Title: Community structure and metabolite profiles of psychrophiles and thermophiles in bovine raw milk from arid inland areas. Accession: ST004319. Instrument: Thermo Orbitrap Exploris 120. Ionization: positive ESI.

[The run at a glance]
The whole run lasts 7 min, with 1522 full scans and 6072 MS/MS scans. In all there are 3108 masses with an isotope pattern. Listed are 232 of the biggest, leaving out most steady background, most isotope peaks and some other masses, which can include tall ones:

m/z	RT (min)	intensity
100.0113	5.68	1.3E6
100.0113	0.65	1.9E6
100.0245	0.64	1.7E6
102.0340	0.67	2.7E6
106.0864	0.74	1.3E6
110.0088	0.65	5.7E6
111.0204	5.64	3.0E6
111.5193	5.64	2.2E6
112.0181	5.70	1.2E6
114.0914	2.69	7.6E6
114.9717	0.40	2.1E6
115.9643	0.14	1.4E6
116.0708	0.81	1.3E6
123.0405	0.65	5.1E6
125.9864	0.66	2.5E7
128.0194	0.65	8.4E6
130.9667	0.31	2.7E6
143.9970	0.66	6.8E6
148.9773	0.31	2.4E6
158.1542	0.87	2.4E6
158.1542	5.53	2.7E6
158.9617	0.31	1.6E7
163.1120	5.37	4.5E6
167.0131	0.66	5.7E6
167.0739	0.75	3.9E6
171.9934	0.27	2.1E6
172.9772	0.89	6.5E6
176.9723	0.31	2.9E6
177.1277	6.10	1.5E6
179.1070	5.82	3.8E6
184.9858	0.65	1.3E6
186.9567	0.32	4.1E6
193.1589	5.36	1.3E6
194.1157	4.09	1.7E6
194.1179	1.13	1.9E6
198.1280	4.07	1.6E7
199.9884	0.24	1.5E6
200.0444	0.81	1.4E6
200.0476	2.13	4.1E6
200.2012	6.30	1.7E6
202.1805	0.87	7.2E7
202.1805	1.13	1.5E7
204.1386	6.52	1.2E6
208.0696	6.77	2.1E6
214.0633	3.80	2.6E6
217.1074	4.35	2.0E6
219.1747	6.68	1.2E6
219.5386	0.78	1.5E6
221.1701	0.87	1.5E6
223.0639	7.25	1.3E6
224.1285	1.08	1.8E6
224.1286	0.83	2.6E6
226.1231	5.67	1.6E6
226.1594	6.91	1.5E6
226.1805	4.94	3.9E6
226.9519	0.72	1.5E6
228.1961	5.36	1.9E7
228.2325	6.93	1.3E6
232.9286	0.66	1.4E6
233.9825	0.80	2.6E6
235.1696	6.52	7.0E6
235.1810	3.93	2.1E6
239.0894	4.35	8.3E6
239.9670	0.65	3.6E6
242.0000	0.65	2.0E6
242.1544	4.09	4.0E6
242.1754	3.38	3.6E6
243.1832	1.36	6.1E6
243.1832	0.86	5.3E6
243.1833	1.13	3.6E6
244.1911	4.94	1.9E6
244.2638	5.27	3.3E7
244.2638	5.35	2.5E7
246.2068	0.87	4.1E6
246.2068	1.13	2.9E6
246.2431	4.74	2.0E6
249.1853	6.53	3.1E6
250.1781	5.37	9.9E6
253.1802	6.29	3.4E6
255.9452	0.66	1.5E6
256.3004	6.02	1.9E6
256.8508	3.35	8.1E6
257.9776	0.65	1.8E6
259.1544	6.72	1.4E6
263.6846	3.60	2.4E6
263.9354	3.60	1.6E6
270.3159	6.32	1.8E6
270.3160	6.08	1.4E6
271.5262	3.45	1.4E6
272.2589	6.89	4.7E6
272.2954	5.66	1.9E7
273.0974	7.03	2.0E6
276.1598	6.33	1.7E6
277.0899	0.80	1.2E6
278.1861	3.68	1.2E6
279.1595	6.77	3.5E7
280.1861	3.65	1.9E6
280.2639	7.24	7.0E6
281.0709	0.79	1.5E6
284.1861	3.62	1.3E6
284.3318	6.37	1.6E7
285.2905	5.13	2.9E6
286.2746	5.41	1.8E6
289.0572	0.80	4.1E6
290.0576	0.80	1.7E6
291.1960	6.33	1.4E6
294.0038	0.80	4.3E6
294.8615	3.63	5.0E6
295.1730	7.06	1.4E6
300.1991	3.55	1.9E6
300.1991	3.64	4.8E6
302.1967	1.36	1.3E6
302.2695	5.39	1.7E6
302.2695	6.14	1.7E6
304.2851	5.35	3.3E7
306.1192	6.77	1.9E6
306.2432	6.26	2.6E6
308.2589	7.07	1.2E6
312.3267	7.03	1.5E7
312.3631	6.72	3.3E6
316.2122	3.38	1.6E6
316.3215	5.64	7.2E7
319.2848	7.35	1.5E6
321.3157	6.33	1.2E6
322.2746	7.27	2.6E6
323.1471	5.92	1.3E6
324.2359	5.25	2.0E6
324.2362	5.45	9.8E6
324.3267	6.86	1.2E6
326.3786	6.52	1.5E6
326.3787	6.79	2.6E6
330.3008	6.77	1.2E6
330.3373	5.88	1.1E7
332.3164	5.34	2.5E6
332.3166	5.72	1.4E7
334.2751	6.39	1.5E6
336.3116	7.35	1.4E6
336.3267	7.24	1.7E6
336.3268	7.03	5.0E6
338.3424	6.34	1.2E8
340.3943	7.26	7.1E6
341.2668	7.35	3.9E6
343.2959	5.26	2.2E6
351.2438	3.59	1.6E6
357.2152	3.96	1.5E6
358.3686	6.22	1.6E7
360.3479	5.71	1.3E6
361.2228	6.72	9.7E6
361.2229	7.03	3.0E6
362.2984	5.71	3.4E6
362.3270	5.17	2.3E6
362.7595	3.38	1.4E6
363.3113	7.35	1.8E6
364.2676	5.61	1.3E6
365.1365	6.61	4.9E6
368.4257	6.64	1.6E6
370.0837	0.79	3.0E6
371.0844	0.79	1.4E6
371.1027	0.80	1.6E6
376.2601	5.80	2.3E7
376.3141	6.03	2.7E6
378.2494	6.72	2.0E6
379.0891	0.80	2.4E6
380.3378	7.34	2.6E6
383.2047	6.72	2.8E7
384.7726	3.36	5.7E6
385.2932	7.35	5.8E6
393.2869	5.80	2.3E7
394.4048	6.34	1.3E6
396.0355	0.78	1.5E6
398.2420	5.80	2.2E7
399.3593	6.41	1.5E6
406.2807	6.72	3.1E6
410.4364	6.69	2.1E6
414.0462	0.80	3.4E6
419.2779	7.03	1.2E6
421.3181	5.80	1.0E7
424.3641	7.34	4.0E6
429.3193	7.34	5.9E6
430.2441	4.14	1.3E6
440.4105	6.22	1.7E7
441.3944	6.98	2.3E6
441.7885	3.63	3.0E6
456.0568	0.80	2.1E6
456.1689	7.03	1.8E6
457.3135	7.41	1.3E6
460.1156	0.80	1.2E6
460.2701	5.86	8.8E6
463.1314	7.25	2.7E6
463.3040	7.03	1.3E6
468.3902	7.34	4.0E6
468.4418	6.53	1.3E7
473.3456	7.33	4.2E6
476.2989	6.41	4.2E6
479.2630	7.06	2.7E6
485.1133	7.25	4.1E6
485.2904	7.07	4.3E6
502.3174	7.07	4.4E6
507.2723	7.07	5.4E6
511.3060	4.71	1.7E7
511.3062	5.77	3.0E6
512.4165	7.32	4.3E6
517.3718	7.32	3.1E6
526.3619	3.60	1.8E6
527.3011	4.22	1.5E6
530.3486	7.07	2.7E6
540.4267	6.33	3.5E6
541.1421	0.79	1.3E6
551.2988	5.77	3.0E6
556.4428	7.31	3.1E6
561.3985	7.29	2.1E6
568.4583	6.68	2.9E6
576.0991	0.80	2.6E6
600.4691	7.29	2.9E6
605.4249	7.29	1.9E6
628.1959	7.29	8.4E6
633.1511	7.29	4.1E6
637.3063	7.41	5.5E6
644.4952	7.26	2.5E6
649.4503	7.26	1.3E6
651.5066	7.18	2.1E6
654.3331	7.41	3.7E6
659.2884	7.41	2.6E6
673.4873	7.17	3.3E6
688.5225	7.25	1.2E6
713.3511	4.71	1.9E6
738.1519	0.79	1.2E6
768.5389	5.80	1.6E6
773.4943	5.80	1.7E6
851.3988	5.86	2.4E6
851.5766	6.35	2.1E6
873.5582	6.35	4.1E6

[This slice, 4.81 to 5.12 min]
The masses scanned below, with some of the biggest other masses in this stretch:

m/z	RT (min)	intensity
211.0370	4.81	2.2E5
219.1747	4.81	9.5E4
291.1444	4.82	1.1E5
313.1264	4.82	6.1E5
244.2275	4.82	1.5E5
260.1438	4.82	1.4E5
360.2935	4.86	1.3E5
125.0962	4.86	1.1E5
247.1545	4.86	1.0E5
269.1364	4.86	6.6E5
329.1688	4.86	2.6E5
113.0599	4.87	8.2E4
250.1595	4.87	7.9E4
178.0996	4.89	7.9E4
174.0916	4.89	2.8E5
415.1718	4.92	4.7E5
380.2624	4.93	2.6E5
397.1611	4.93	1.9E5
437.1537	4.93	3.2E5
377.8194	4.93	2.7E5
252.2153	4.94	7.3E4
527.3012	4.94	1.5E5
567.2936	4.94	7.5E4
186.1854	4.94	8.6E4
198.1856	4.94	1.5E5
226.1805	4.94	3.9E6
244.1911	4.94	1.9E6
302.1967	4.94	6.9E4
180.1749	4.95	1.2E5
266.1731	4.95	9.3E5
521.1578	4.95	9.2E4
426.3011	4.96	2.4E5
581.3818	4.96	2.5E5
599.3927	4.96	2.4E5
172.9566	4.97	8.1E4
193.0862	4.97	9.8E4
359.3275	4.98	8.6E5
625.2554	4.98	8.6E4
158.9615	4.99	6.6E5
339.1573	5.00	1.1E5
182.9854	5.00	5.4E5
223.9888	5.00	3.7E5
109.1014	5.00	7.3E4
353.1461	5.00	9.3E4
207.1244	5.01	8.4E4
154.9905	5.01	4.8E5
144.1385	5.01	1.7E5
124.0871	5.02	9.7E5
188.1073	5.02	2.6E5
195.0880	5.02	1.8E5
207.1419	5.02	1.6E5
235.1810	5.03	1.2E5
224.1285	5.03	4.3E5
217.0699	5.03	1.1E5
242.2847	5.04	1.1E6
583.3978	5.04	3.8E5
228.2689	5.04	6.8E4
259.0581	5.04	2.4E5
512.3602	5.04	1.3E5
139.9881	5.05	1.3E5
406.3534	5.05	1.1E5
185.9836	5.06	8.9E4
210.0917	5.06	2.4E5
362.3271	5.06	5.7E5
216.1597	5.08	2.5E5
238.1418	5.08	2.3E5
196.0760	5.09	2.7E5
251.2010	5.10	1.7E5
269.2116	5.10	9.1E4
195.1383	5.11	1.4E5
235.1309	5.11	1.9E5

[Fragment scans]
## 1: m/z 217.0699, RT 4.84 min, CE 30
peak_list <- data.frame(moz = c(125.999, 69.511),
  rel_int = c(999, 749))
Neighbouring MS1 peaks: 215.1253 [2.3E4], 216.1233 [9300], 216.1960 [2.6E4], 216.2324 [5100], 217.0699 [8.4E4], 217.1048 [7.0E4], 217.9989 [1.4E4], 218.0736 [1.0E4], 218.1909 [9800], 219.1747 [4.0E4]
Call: The ion is C8H10N4NaO2+. This ion alone may not settle the call.

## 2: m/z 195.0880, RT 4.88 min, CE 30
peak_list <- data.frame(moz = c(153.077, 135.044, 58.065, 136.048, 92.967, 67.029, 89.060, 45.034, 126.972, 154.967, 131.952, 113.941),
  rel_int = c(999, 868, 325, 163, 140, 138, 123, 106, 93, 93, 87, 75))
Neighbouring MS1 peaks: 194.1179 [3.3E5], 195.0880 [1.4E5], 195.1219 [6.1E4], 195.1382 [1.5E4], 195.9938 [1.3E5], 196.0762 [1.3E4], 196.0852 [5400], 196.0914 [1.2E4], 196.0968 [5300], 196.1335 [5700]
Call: The ion is C8H11N4O2+.
Fragment ions:
  153.077 C6H9N4O+ (C2H2O lost)
  67.029 C3H3N2+ (C5H8N2O2 lost)
  58.065 C3H8N+ (C5H3N3O2 lost)
  45.034 C2H5O+ (C6H6N4O lost)

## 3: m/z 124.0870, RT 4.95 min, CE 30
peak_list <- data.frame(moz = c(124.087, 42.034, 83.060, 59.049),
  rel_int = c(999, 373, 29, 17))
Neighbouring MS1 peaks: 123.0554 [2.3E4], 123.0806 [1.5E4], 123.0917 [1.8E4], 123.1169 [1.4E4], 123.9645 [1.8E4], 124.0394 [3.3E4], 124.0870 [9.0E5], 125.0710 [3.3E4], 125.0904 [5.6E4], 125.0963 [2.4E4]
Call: Likely formula C6H9N3 ([M+H]+, ion C6H10N3+).
Possible structures for C6H9N3 [M+H]+ (probability):
  2,4,6-trimethyl-1,3,5-triazine, Cc1nc(C)nc(C)n1, p=0.26
  3,3'-Iminobispropanenitrile, N#CCCNCCC#N, p=0.10
  2,5-dimethylpyrimidin-4-amine, Cc1ncc(C)c(N)n1, p=0.03
  not listed, p=0.61
Fragment ions:
  124.087 C6H10N3+ (precursor)
  83.060 C4H7N2+ (C2H3N lost)
  42.034 C2H4N+ (C4H6N2 lost)

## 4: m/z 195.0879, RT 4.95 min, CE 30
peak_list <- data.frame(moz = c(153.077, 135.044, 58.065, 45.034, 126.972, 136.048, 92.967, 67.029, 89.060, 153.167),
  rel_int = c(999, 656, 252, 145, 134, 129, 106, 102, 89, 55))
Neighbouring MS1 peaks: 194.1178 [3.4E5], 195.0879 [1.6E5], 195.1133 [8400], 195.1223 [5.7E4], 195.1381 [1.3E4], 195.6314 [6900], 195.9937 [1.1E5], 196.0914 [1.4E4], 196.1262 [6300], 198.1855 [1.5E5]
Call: The ion is C8H11N4O2+.
Fragment ions:
  153.077 C6H9N4O+ (C2H2O lost)
  67.029 C3H3N2+ (C5H8N2O2 lost)
  58.065 C3H8N+ (C5H3N3O2 lost)
  45.034 C2H5O+ (C6H6N4O lost)

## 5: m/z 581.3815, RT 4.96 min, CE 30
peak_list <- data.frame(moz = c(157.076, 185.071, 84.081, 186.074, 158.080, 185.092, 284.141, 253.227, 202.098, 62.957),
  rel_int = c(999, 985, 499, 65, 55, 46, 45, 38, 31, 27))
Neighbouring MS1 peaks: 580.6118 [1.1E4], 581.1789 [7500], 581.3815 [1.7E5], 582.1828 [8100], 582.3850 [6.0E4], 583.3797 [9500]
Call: Fragments with one fitting formula: 157.076 C10H9N2+, 84.081 C5H10N+. Commonly read as 84.081 (lysine or pipecolate immonium), though other structures fit. Ranked ion formulas (unconfirmed): C32H49N6O4+ 0.11.

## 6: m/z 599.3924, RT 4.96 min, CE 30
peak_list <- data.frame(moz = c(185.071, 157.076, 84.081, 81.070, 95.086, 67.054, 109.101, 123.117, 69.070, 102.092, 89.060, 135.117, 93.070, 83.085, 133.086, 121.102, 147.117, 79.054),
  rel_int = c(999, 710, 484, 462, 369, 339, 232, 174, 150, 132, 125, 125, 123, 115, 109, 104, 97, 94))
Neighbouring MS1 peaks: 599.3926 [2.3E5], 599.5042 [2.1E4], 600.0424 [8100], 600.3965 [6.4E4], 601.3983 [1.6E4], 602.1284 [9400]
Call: Fragments with one fitting formula: 157.076 C10H9N2+, 147.117 C11H15+, 135.117 C10H15+, 133.086 C6H13O3+, 123.117 C9H15+, 121.102 C9H13+, 109.101 C8H13+, 102.092 C5H12NO+, 95.086 C7H11+, 93.070 C7H9+, 89.060 C4H9O2+, 84.081 C5H10N+, 83.085 C6H11+, 81.070 C6H9+, 79.054 C6H7+, 69.070 C5H9+, 67.054 C5H7+. Commonly read as 84.081 (lysine or pipecolate immonium), though other structures fit.

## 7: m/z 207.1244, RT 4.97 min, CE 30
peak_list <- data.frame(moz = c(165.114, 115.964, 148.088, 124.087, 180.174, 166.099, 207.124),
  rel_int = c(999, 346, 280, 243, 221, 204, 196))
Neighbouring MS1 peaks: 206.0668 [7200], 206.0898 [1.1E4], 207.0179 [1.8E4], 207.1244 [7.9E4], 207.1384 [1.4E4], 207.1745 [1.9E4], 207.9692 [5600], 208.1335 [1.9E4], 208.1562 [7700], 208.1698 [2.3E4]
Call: The ion is C10H15N4O+.
Fragment ions:
  207.124 C10H15N4O+ (precursor)
  166.099 C8H12N3O+ (C2H3N lost)
  165.114 C8H13N4+ (C2H2O lost)
  148.088 C8H10N3+ (C2H5NO lost)
  124.087 C6H10N3+ (C4H5NO lost)

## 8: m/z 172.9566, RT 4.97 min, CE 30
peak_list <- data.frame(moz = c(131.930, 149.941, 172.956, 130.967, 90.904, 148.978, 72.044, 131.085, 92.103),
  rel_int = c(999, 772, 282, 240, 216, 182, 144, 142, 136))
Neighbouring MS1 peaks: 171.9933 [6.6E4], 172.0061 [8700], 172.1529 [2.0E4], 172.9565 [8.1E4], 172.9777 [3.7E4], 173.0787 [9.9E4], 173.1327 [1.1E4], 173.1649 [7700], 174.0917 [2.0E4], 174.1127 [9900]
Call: Reads as inorganic or metal-containing ion. The spectrum may be mixed.

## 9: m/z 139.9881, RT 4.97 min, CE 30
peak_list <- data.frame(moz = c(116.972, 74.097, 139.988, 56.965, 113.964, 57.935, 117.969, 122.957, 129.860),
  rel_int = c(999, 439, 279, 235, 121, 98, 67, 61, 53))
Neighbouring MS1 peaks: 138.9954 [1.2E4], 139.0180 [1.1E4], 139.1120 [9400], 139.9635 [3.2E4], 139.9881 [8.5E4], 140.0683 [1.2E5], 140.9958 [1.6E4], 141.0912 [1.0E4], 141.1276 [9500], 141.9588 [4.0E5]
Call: Reads as inorganic or metal-containing ion. The spectrum may be mixed.

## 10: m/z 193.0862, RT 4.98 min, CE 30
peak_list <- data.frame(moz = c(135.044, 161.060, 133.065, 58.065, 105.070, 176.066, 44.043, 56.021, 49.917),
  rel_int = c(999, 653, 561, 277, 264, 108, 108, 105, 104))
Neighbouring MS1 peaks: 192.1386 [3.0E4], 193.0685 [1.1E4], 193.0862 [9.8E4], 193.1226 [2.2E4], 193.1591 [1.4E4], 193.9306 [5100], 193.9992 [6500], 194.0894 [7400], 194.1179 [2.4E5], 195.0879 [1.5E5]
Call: The ion is C11H13O3+.
Fragment ions:
  161.060 C10H9O2+ (CH4O lost)
  135.044 C8H7O2+ (C3H6O lost)
  133.065 C9H9O+ (C2H4O2 lost)
  105.070 C8H9+ (C3H4O3 lost)

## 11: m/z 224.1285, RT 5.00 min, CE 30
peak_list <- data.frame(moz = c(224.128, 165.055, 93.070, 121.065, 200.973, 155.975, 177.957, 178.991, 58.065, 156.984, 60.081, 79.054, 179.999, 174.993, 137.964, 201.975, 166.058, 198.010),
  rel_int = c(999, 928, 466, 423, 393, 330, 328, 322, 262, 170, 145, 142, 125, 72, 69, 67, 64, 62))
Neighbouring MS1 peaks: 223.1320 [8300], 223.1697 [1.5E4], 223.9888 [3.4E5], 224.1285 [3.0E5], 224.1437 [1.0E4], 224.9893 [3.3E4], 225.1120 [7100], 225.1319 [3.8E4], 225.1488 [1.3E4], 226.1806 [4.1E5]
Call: Best ion formula, uncertain: C12H18NO3+. The spectrum may be mixed.
Fragment ions:
  224.128 C12H18NO3+ (precursor)
  165.055 C9H9O3+ (C3H9N lost)
  121.065 C8H9O+ (C4H9NO2 lost)
  93.070 C7H9+ (C5H9NO3 lost)
  79.054 C6H7+ (C6H11NO3 lost)
  60.081 C3H10N+ (C9H8O3 lost)
  58.065 C3H8N+ (C9H10O3 lost)

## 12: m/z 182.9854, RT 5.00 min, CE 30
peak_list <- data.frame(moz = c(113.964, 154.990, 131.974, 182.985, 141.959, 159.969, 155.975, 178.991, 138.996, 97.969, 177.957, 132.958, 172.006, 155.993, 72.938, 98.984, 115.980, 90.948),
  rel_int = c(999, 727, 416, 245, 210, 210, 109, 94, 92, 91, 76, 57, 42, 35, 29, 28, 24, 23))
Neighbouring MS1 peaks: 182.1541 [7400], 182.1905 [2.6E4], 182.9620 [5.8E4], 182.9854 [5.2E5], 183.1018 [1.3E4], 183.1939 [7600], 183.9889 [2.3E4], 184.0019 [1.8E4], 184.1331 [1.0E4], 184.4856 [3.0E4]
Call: Reads as inorganic or metal-containing ion.

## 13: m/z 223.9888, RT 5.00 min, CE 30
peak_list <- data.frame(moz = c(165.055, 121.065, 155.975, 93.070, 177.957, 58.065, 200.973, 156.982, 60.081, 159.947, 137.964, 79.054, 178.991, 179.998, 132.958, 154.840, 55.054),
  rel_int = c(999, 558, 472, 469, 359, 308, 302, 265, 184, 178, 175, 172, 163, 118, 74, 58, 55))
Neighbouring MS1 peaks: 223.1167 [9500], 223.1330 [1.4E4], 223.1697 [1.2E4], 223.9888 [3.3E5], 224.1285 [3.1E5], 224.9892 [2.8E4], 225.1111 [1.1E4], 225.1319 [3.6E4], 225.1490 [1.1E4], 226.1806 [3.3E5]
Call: Losses from the precursor: CO2 to 179.998.

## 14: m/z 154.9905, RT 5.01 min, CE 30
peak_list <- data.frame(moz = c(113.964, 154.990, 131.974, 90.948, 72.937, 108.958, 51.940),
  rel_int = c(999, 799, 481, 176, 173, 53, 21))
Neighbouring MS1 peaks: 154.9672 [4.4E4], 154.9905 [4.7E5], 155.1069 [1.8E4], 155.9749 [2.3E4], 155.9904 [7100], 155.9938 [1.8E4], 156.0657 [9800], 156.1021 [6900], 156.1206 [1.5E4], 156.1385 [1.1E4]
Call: Reads as inorganic or metal-containing ion.

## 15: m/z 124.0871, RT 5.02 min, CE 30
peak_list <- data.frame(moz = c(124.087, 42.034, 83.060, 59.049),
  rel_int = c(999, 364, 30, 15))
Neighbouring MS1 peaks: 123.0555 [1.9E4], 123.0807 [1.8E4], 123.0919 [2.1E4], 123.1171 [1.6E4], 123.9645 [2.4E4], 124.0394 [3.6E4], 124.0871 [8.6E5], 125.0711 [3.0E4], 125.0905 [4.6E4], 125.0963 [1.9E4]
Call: Likely formula C6H9N3 ([M+H]+, ion C6H10N3+).
Possible structures for C6H9N3 [M+H]+ (probability):
  2,4,6-trimethyl-1,3,5-triazine, Cc1nc(C)nc(C)n1, p=0.26
  3,3'-Iminobispropanenitrile, N#CCCNCCC#N, p=0.10
  2,5-dimethylpyrimidin-4-amine, Cc1ncc(C)c(N)n1, p=0.03
  not listed, p=0.61
Fragment ions:
  124.087 C6H10N3+ (precursor)
  83.060 C4H7N2+ (C2H3N lost)
  42.034 C2H4N+ (C4H6N2 lost)

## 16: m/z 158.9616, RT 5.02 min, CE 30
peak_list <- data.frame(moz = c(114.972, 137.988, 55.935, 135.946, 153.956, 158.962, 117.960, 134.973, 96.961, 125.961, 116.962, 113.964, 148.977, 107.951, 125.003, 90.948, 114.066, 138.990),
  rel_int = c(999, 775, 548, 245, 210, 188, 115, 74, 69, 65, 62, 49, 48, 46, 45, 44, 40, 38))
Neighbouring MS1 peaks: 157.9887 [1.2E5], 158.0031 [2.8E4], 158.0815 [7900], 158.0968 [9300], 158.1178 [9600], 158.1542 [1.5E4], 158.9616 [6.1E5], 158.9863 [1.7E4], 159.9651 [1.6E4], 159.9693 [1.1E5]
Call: Reads as salt cluster ion.

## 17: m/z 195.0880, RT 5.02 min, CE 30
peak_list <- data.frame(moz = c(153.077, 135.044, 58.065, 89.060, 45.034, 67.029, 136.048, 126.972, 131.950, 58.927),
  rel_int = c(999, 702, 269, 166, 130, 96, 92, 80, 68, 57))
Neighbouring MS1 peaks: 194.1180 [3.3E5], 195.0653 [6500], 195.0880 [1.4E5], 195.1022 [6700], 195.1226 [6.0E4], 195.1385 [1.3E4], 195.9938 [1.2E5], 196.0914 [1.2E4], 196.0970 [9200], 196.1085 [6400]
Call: The ion is C8H11N4O2+.
Fragment ions:
  153.077 C6H9N4O+ (C2H2O lost)
  67.029 C3H3N2+ (C5H8N2O2 lost)
  58.065 C3H8N+ (C5H3N3O2 lost)
  45.034 C2H5O+ (C6H6N4O lost)

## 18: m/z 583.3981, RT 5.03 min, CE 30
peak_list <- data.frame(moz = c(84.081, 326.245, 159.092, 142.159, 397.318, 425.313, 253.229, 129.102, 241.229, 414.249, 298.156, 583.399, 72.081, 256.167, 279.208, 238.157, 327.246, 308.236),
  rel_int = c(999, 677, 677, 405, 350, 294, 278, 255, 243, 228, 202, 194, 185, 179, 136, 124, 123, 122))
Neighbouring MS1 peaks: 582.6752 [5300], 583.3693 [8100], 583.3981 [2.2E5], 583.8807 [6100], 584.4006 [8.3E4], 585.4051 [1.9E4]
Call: Fragments with one fitting formula: 159.092 C10H11N2+, 142.159 C9H20N+, 129.102 C6H13N2O+, 84.081 C5H10N+, 72.081 C4H10N+. Commonly read as 159.092 (tryptophan immonium), 84.081 (lysine or pipecolate immonium), though other structures fit.

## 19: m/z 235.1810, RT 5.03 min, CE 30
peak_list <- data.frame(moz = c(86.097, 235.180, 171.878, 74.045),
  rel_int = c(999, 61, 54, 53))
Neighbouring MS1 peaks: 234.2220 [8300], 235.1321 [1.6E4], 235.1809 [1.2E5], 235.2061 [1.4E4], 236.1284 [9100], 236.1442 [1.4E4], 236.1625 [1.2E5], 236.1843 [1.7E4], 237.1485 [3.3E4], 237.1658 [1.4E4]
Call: Likely formula C14H22N2O ([M+H]+, ion C14H23N2O+).
Fragment ions:
  235.180 C14H23N2O+ (precursor)
  86.097 C5H12N+ (C9H11NO lost)

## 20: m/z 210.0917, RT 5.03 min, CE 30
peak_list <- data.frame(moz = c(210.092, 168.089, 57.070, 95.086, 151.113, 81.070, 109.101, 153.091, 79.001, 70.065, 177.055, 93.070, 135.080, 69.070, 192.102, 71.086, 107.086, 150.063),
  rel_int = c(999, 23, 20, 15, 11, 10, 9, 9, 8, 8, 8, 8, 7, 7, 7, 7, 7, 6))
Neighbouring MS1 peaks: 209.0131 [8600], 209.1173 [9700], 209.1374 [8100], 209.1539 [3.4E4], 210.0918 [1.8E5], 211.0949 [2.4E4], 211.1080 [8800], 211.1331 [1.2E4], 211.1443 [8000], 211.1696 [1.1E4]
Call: Fragments with one fitting formula: 71.086 C5H11+, 70.065 C4H8N+, 69.070 C5H9+, 57.070 C4H9+. Commonly read as 70.065 (proline immonium), though other structures fit.

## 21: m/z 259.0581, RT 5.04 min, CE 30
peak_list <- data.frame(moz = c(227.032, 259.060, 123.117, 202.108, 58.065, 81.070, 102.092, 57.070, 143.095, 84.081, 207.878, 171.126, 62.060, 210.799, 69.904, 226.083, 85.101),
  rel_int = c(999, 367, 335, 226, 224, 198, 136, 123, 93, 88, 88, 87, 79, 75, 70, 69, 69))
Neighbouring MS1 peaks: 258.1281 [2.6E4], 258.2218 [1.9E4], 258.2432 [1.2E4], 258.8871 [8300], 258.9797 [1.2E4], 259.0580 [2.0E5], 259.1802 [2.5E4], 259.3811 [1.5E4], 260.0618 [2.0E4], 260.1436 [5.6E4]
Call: Losses from the precursor: CH4O to 227.032. Fragments with one fitting formula: 102.092 C5H12NO+, 84.081 C5H10N+, 81.070 C6H9+, 62.060 C2H8NO+, 58.065 C3H8N+, 57.070 C4H9+.

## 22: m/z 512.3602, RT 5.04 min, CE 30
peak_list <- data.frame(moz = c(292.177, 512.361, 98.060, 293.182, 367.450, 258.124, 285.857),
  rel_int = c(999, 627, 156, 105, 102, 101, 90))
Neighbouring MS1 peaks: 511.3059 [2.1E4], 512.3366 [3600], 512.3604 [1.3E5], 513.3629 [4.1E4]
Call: Fragments with one fitting formula: 98.060 C5H8NO+.

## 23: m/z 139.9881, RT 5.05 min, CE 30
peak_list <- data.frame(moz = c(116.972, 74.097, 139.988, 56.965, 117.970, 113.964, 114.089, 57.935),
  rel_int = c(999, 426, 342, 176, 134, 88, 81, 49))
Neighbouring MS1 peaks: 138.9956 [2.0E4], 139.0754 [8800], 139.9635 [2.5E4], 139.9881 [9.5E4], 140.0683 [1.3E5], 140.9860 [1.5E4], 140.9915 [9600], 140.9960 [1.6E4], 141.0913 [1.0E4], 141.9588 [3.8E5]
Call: Reads as inorganic or metal-containing ion. The spectrum may be mixed.

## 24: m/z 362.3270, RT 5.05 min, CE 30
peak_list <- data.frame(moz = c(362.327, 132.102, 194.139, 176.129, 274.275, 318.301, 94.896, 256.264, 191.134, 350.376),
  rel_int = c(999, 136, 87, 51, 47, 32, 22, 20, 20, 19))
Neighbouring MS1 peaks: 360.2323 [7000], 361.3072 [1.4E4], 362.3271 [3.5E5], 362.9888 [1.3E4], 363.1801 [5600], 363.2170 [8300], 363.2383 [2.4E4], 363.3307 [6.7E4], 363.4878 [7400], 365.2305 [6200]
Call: The ion is C20H44NO4+. Likely class: Organooxygen compounds.
Fragment ions:
  362.327 C20H44NO4+ (precursor)
  318.301 C18H40NO3+ (C2H4O lost)
  274.275 C16H36NO2+ (C4H8O2 lost)
  256.264 C16H34NO+ (C4H10O3 lost)
  194.139 C8H20NO4+ (C12H24 lost)
  176.129 C8H18NO3+ (C12H26O lost)
  132.102 C6H14NO2+

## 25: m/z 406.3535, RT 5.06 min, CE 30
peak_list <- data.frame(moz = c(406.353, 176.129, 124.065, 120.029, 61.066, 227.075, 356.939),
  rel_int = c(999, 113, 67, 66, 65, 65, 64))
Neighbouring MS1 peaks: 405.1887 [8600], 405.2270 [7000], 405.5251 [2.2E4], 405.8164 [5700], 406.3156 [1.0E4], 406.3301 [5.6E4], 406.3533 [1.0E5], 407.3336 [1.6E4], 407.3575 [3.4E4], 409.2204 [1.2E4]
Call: Best ion formula, uncertain: C22H48NO5+. This scan alone may not settle the call.

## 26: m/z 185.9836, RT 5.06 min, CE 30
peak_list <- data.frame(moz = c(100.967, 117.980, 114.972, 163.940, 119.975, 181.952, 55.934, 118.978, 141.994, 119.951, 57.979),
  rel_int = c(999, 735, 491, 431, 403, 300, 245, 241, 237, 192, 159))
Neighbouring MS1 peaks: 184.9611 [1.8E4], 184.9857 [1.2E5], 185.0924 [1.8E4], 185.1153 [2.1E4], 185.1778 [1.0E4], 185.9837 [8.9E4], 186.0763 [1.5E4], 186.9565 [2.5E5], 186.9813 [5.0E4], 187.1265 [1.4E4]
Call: Reads as inorganic or metal-containing ion.

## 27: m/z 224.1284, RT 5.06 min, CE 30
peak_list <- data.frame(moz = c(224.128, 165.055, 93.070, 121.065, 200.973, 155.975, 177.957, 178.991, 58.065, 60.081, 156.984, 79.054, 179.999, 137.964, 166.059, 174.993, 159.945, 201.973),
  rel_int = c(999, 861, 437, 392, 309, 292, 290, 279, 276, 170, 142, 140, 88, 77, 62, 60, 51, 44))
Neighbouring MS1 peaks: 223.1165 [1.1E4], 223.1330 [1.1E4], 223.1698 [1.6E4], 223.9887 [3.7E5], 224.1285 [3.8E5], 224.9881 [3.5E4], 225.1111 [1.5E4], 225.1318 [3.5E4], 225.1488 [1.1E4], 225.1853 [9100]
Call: Best ion formula, uncertain: C12H18NO3+. The spectrum may be mixed.
Fragment ions:
  224.128 C12H18NO3+ (precursor)
  165.055 C9H9O3+ (C3H9N lost)
  121.065 C8H9O+ (C4H9NO2 lost)
  93.070 C7H9+ (C5H9NO3 lost)
  79.054 C6H7+ (C6H11NO3 lost)
  60.081 C3H10N+ (C9H8O3 lost)
  58.065 C3H8N+ (C9H10O3 lost)

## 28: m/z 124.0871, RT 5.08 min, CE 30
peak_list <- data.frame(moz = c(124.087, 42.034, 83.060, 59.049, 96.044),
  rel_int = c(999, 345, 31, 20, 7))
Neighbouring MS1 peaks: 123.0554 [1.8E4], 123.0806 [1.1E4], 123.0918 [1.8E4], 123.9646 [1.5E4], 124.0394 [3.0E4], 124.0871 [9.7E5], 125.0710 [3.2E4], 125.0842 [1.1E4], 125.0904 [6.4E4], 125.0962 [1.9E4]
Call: Likely formula C6H9N3 ([M+H]+, ion C6H10N3+).
Possible structures for C6H9N3 [M+H]+ (probability):
  2,4,6-trimethyl-1,3,5-triazine, Cc1nc(C)nc(C)n1, p=0.43
  3,3'-Iminobispropanenitrile, N#CCCNCCC#N, p=0.10
  2,5-dimethylpyrimidin-4-amine, Cc1ncc(C)c(N)n1, p=0.03
  not listed, p=0.44
Fragment ions:
  124.087 C6H10N3+ (precursor)
  83.060 C4H7N2+ (C2H3N lost)
  42.034 C2H4N+ (C4H6N2 lost)

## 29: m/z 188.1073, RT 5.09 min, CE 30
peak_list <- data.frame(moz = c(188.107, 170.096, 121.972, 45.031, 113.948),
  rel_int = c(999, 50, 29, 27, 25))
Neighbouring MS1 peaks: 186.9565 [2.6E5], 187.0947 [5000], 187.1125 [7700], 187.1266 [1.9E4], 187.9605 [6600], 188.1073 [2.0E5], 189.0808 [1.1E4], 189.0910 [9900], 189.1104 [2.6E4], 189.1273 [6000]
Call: Best ion formula, uncertain: C12H14NO+.

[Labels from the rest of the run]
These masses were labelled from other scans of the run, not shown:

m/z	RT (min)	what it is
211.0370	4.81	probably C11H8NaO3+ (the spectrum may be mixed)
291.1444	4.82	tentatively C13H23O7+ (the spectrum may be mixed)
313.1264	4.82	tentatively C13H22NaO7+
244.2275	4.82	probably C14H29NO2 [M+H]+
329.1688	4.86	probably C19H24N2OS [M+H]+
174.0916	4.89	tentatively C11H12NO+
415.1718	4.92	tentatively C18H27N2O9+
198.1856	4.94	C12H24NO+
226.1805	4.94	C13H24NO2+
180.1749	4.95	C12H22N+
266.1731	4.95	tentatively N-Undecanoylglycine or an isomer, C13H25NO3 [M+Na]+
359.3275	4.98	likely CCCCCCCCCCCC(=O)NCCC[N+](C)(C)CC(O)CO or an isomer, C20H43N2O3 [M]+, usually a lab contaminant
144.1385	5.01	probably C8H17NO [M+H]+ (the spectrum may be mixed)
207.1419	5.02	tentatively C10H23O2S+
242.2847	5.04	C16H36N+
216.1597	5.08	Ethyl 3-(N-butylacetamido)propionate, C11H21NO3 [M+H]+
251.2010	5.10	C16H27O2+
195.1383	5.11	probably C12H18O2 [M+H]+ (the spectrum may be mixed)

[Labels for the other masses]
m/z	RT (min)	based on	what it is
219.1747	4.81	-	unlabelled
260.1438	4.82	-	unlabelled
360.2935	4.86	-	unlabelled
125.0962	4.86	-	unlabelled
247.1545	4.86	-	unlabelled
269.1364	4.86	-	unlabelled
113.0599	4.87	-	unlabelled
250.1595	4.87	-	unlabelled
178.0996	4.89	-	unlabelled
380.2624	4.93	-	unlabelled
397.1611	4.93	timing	probably [M+H-H2O]+ of the molecule that gives 415.1718 (tentatively C18H26N2O9)
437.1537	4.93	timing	probably [M+Na]+ of the molecule that gives 415.1718 (tentatively C18H26N2O9)
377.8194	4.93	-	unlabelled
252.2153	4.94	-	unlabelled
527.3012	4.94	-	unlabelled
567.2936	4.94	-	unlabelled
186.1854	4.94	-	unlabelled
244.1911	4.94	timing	probably [M+H]+ of the molecule that gives 266.1731 (tentatively N-Undecanoylglycine or an isomer)
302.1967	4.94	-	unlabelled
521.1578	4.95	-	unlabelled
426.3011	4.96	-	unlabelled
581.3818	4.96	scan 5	unlabelled
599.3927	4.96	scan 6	unlabelled
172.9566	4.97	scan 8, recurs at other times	probably an inorganic or metal-containing ion (perhaps background, or a peak's tail)
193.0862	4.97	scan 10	C11H13O3+
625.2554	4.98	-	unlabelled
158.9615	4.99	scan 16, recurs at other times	probably a salt cluster ion (perhaps background, or a peak's tail)
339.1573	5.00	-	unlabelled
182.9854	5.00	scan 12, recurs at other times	probably an inorganic or metal-containing ion (perhaps background, or a peak's tail)
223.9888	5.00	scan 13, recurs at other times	unlabelled (perhaps background, or a peak's tail)
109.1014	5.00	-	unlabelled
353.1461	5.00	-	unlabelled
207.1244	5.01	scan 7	C10H15N4O+
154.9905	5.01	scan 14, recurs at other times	probably an inorganic or metal-containing ion (perhaps background, or a peak's tail)
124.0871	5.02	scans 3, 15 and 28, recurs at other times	probably C6H9N3 [M+H]+ (perhaps background, or a peak's tail)
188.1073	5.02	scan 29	tentatively C12H14NO+
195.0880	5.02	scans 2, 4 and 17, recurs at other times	C8H11N4O2+ (perhaps background, or a peak's tail)
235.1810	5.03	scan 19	probably C14H22N2O [M+H]+
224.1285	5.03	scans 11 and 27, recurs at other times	tentatively C12H18NO3+ (the spectrum may be mixed) (perhaps background, or a peak's tail)
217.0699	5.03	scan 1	probably C8H10N4NaO2+
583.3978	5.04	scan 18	unlabelled
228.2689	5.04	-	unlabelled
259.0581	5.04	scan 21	unlabelled
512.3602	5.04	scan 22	unlabelled
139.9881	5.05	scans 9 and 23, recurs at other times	probably an inorganic or metal-containing ion (perhaps background, or a peak's tail)
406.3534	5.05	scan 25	tentatively C22H48NO5+
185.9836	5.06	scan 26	probably an inorganic or metal-containing ion
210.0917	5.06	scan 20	unlabelled
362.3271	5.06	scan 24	C20H44NO4+
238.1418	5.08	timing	probably [M+Na]+ of the molecule that gives 216.1597 (Ethyl 3-(N-butylacetamido)propionate)
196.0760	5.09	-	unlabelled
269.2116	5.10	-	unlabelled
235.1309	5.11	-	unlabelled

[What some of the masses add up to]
- At 4.92 min, 3 masses probably come from one molecule, C18H26N2O9: 415.1718 [M+H]+, 437.1537 [M+Na]+ and 397.1611 [M+H-H2O]+.
- At 4.95 min, 2 masses probably come from one molecule, tentatively N-Undecanoylglycine or an isomer (C13H25NO3): 266.1731 [M+Na]+ and 244.1911 [M+H]+.
- At 5.08 min, 2 masses probably come from one molecule, Ethyl 3-(N-butylacetamido)propionate (C11H21NO3): 216.1597 [M+H]+ and 238.1418 [M+Na]+.